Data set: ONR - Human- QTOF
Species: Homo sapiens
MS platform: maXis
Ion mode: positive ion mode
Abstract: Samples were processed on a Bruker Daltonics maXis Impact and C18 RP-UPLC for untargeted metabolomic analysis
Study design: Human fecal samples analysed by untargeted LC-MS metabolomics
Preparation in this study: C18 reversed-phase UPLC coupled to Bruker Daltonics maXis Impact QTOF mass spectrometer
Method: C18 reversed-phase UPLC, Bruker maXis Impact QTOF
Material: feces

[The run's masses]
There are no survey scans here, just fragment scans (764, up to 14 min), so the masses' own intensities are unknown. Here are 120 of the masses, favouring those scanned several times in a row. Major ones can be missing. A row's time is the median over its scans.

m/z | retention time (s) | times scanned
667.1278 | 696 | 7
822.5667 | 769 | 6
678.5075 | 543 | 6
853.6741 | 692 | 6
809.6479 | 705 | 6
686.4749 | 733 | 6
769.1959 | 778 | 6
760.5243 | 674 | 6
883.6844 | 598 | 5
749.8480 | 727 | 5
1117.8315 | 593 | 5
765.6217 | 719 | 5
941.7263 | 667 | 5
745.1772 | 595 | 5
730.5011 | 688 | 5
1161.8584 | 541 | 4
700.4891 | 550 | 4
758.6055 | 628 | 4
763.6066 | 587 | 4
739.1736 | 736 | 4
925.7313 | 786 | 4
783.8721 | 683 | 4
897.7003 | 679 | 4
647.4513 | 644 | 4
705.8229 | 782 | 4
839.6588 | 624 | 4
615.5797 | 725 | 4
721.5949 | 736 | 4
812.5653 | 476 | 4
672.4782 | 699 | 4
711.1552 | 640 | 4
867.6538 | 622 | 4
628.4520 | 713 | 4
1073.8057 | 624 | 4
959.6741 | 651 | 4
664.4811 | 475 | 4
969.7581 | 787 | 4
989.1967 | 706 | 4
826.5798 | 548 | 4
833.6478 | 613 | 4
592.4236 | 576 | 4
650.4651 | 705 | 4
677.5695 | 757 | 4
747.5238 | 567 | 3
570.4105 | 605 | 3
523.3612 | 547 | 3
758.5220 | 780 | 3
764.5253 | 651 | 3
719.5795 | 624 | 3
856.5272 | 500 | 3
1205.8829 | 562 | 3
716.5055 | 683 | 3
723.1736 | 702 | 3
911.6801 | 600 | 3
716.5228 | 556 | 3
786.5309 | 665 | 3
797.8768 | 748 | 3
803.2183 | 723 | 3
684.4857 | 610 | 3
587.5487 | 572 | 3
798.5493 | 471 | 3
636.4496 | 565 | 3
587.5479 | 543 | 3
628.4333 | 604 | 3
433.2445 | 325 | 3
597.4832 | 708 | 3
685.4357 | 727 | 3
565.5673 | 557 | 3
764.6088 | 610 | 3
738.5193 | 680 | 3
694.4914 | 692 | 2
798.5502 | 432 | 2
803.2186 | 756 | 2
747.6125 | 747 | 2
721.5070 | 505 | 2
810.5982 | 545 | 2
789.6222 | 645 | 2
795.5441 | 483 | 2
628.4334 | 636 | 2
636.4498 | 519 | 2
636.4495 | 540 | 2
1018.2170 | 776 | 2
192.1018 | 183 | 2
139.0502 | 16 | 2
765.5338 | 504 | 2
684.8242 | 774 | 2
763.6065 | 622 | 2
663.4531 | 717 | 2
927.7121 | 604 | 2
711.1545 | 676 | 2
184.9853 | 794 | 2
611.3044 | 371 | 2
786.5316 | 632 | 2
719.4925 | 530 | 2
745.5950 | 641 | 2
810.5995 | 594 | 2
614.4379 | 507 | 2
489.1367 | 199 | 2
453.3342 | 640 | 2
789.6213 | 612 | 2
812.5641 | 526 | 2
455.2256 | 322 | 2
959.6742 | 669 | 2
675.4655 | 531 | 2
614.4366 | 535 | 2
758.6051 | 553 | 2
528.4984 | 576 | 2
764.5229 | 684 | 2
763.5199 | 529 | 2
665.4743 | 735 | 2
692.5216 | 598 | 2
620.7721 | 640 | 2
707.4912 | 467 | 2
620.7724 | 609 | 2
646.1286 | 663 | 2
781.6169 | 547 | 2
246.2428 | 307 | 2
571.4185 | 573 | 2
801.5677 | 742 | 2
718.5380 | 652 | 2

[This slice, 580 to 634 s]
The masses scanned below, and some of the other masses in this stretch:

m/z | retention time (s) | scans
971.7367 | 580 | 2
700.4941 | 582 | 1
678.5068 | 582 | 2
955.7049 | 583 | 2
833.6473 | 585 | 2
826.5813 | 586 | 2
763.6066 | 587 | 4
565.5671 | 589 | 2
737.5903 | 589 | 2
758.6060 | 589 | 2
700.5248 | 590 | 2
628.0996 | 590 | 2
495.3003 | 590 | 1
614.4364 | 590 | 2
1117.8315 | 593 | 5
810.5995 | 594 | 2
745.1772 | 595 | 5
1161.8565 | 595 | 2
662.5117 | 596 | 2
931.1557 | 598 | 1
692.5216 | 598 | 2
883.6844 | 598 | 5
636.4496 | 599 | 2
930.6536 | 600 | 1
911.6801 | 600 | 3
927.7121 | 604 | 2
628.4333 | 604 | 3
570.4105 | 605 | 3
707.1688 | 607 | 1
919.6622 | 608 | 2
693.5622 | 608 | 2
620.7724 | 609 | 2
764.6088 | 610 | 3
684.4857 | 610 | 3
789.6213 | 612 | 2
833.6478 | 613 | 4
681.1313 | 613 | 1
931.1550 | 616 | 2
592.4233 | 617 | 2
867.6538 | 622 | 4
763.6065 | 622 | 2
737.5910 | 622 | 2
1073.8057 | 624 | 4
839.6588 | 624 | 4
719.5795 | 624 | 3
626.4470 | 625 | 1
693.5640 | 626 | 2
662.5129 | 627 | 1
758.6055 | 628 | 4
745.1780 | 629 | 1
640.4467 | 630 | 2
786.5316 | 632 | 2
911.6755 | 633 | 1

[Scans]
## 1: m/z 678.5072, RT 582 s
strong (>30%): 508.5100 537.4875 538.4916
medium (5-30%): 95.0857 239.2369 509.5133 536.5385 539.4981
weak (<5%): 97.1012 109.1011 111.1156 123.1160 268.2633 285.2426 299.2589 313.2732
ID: Level 3: PE 31:0 | C36H72NO8P | [M+H]+.

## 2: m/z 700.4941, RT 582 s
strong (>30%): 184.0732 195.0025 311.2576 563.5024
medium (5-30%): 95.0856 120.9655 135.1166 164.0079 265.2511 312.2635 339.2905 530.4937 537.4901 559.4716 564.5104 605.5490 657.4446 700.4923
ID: Elutes with scan 1, and the two masses fit one molecule, C36H72NO8P, as [M+H]+ there and [M+Na]+ here. So this ion is probably C36H72NNaO8P+.

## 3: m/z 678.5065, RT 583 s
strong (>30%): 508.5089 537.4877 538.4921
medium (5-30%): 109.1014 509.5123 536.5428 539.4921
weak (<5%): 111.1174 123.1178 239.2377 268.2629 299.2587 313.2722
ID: Lipid: PE 31:0 (C36H72NO8P, [M+H]+). Only the total of carbons and double bonds is known.

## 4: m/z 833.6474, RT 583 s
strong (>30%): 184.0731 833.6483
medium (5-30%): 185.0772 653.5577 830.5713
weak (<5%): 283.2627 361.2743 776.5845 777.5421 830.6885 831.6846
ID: Best ion formula, uncertain: C47H91N2NaO6P+. (p = 0.67)

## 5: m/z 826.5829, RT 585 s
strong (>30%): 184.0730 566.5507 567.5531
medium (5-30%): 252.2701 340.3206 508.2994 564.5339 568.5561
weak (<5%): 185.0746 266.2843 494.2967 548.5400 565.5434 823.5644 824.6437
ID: Likely formula C42H84NO12P ([M+H]+, ion C42H85NO12P+). (p = 0.97) Likely class: Sphingolipids.

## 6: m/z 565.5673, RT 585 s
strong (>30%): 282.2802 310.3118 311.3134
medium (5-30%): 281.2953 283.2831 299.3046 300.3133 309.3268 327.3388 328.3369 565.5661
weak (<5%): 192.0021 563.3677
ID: Fragment formulas: 327.3388 C20H43N2O+, 310.3118 C20H40NO+, 299.3046 C18H39N2O+, 282.2802 C18H36NO+. [M+H]+ of C36H72N2O2; probably N-[2-(hexadecanoylamino)ethyl]octadecanamide, CCCCCCCCCCCCCCCCCC(=O)NCCNC(=O)CCCCCCCCCCCCCCC or a near isomer. (p = 0.73) Likely class: Fatty Acyls.

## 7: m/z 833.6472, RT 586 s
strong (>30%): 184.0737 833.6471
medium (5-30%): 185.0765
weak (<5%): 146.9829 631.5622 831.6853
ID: Best ion formula, uncertain: C47H91N2NaO6P+. (p = 0.67)

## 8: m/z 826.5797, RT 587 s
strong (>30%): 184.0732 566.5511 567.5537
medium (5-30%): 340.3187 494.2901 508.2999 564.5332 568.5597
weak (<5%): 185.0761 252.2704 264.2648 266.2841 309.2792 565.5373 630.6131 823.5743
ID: Fragments: 566.5511 C36H72NO3+, 564.5332 C36H70NO3+, 184.0732 C5H15NO4P+. Likely formula C42H84NO12P ([M+H]+, ion C42H85NO12P+). (p = 0.96) Likely class: Sphingolipids.

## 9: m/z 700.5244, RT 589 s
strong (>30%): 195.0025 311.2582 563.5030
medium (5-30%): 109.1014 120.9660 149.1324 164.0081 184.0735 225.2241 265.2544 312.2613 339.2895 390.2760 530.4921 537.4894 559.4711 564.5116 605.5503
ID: A weak lead: PE O-34:3, C39H74NO7P, [M+H]+. (p = 0.62)

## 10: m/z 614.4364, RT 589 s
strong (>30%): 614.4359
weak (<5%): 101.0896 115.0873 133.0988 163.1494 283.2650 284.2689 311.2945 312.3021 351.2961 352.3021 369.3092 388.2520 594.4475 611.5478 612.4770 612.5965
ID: Fragments with one fitting formula: 163.1494 C12H19+, 115.0873 C5H11N2O+.

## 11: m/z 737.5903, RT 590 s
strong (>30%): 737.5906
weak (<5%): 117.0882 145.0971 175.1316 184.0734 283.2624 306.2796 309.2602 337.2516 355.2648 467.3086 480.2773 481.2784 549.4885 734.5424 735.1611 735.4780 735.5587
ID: Unknown.

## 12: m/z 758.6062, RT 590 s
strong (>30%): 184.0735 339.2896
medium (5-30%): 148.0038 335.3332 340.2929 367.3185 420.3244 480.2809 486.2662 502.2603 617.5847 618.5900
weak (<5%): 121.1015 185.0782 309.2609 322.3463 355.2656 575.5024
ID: Ion formula C43H85NO7P+; adduct and structure open. (p = 1.00) Likely class: Glycerophospholipids.

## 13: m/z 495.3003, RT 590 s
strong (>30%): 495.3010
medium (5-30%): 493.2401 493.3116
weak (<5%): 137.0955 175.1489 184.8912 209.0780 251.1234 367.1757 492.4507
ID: Ion formula C29H45NaO3P+; adduct and structure open. This ion alone may not settle the call.

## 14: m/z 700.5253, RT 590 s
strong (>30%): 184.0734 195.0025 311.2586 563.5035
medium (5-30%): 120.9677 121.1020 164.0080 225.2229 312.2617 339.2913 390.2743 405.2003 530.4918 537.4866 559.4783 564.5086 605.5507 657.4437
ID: A weak lead: PE O-34:3, C39H74NO7P, [M+H]+. (p = 0.62)

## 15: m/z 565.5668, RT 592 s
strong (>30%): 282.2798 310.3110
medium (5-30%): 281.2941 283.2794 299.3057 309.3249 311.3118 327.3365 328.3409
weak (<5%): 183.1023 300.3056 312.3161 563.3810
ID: [M+H]+ of C36H72N2O2; probably N-[2-(hexadecanoylamino)ethyl]octadecanamide, CCCCCCCCCCCCCCCCCC(=O)NCCNC(=O)CCCCCCCCCCCCCCC or a near isomer. (p = 0.73) Likely class: Fatty Acyls.

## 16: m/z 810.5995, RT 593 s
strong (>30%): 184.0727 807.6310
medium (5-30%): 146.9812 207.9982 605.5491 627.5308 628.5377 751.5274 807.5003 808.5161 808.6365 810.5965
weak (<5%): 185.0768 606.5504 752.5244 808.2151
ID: Losses from the precursor: C3H9N to 751.5274. Likely formula C46H84NO8P ([M+H]+, ion C46H85NO8P+). (p = 0.74) Likely class: Glycerophospholipids.

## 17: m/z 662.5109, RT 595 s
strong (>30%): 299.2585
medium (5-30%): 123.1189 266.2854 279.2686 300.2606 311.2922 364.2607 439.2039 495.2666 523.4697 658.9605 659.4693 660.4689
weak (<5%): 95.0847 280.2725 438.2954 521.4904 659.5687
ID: Fragment formulas: 523.4697 C33H63O4+, 364.2607 C18H39NO4P+, 311.2922 C20H39O2+, 299.2585 C18H35O3+. Likely formula C36H72NO7P ([M+H]+, ion C36H73NO7P+). (p = 0.96) Likely class: Glycerophospholipids.

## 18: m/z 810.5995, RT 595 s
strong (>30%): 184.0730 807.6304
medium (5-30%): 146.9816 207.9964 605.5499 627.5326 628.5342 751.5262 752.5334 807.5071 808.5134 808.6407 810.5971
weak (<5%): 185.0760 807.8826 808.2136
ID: Probably PC 38:4, C46H84NO8P, as [M+H]+. (p = 0.74)

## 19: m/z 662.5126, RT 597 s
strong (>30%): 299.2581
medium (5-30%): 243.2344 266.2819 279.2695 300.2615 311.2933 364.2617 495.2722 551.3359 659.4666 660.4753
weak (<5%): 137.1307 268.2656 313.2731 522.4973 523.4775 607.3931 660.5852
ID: Fragments: 311.2933 C20H39O2+, 299.2581 C18H35O3+, 279.2695 C19H35O+. Likely formula C36H72NO7P ([M+H]+, ion C36H73NO7P+). (p = 0.96) Likely class: Glycerophospholipids.

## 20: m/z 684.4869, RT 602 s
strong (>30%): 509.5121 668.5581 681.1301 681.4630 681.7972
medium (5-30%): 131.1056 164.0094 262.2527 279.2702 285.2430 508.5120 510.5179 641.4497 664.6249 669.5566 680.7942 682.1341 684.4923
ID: No annotation.

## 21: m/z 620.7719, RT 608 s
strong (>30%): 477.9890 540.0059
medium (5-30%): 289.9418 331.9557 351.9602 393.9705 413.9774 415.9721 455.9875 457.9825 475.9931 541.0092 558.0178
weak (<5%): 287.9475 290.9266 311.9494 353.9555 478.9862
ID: Likely inorganic or metal-containing ion. (p = 0.80)

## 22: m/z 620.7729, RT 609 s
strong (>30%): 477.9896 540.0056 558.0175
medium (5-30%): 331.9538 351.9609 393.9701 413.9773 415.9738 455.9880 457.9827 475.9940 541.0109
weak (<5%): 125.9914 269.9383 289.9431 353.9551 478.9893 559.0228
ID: Likely inorganic or metal-containing ion. (p = 0.80)

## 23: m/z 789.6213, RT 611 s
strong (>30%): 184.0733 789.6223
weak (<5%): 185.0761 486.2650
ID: Probably PC 36:1, C44H86NO8P, as [M+H]+. The selected precursor is its M+1 isotope peak. (p = 0.72)

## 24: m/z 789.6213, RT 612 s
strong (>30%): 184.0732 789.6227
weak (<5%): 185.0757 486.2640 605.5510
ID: A weak lead: PC 36:1, C44H86NO8P, [M+H]+. The selected precursor is its M+1 isotope peak. (p = 0.63)

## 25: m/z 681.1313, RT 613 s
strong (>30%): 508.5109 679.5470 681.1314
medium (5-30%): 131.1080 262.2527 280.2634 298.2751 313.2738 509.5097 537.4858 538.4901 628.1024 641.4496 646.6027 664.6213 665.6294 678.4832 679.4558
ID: Fragments with one fitting formula: 131.1080 C7H15O2+.

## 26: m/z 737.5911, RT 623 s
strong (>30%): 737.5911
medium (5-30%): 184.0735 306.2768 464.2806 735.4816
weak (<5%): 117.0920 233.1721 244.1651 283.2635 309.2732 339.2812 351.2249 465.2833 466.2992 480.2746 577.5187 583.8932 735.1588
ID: Fragments with one fitting formula: 117.0920 C6H13O2+.

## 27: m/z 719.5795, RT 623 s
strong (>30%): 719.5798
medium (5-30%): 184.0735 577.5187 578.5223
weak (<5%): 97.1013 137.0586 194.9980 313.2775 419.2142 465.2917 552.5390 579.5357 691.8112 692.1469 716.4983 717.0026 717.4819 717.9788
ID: Fragments with one fitting formula: 97.1013 C7H13+.

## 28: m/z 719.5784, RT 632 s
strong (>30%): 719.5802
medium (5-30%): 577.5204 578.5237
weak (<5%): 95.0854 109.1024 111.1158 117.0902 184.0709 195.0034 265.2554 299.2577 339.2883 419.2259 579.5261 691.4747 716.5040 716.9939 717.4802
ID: Fragments with one fitting formula: 95.0854 C7H11+. Tentative formulas, best first: C39H79N2O9+, score 0.18.

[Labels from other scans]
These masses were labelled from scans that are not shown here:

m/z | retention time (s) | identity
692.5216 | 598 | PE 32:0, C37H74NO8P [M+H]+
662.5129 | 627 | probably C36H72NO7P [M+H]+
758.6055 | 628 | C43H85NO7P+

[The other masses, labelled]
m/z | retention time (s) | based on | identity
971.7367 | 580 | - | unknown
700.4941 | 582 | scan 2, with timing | probably [M+Na]+ of the molecule that gives 678.5068 (PE 31:0)
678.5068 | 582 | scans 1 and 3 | PE 31:0, C36H72NO8P [M+H]+
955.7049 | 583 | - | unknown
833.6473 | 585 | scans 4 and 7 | tentatively C47H91N2NaO6P+
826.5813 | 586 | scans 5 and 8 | probably C42H84NO12P [M+H]+
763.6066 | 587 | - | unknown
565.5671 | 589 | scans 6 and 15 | likely N-[2-(hexadecanoylamino)ethyl]octadecanamide or an isomer, C36H72N2O2 [M+H]+, usually a lab contaminant
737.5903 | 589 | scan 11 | unknown
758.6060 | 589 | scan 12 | C43H85NO7P+
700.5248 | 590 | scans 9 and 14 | tentatively PE O-34:3, C39H74NO7P [M+H]+
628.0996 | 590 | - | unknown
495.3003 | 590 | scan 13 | probably C29H45NaO3P+
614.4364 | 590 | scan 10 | unknown
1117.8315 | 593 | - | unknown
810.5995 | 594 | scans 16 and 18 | likely PC 38:4, C46H84NO8P [M+H]+
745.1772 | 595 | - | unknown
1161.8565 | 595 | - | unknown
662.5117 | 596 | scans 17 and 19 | probably C36H72NO7P [M+H]+
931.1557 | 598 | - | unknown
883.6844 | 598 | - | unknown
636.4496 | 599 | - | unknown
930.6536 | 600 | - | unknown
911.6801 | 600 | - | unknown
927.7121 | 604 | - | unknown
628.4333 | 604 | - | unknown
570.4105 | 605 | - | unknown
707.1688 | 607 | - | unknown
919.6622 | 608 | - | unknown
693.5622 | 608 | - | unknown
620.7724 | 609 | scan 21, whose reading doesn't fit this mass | unknown
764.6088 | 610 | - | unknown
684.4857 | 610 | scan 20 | unknown
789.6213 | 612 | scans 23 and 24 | perhaps an isotope peak of C44H87NO8P+
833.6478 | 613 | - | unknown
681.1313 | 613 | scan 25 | unknown
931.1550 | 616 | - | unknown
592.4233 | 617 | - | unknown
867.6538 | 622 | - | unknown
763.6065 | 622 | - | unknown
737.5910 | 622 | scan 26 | unknown
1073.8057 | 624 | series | probably a PEG-type polymer or detergent, one of a series with steps of C2H4O
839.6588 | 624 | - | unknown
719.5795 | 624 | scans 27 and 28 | unknown
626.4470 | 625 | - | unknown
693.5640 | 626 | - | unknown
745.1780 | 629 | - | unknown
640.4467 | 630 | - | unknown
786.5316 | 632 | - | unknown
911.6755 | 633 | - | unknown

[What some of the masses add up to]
- At 582 s, 2 masses probably come from one molecule, PE 31:0 (C36H72NO8P): 678.5068 [M+H]+ and 700.4941 [M+Na]+.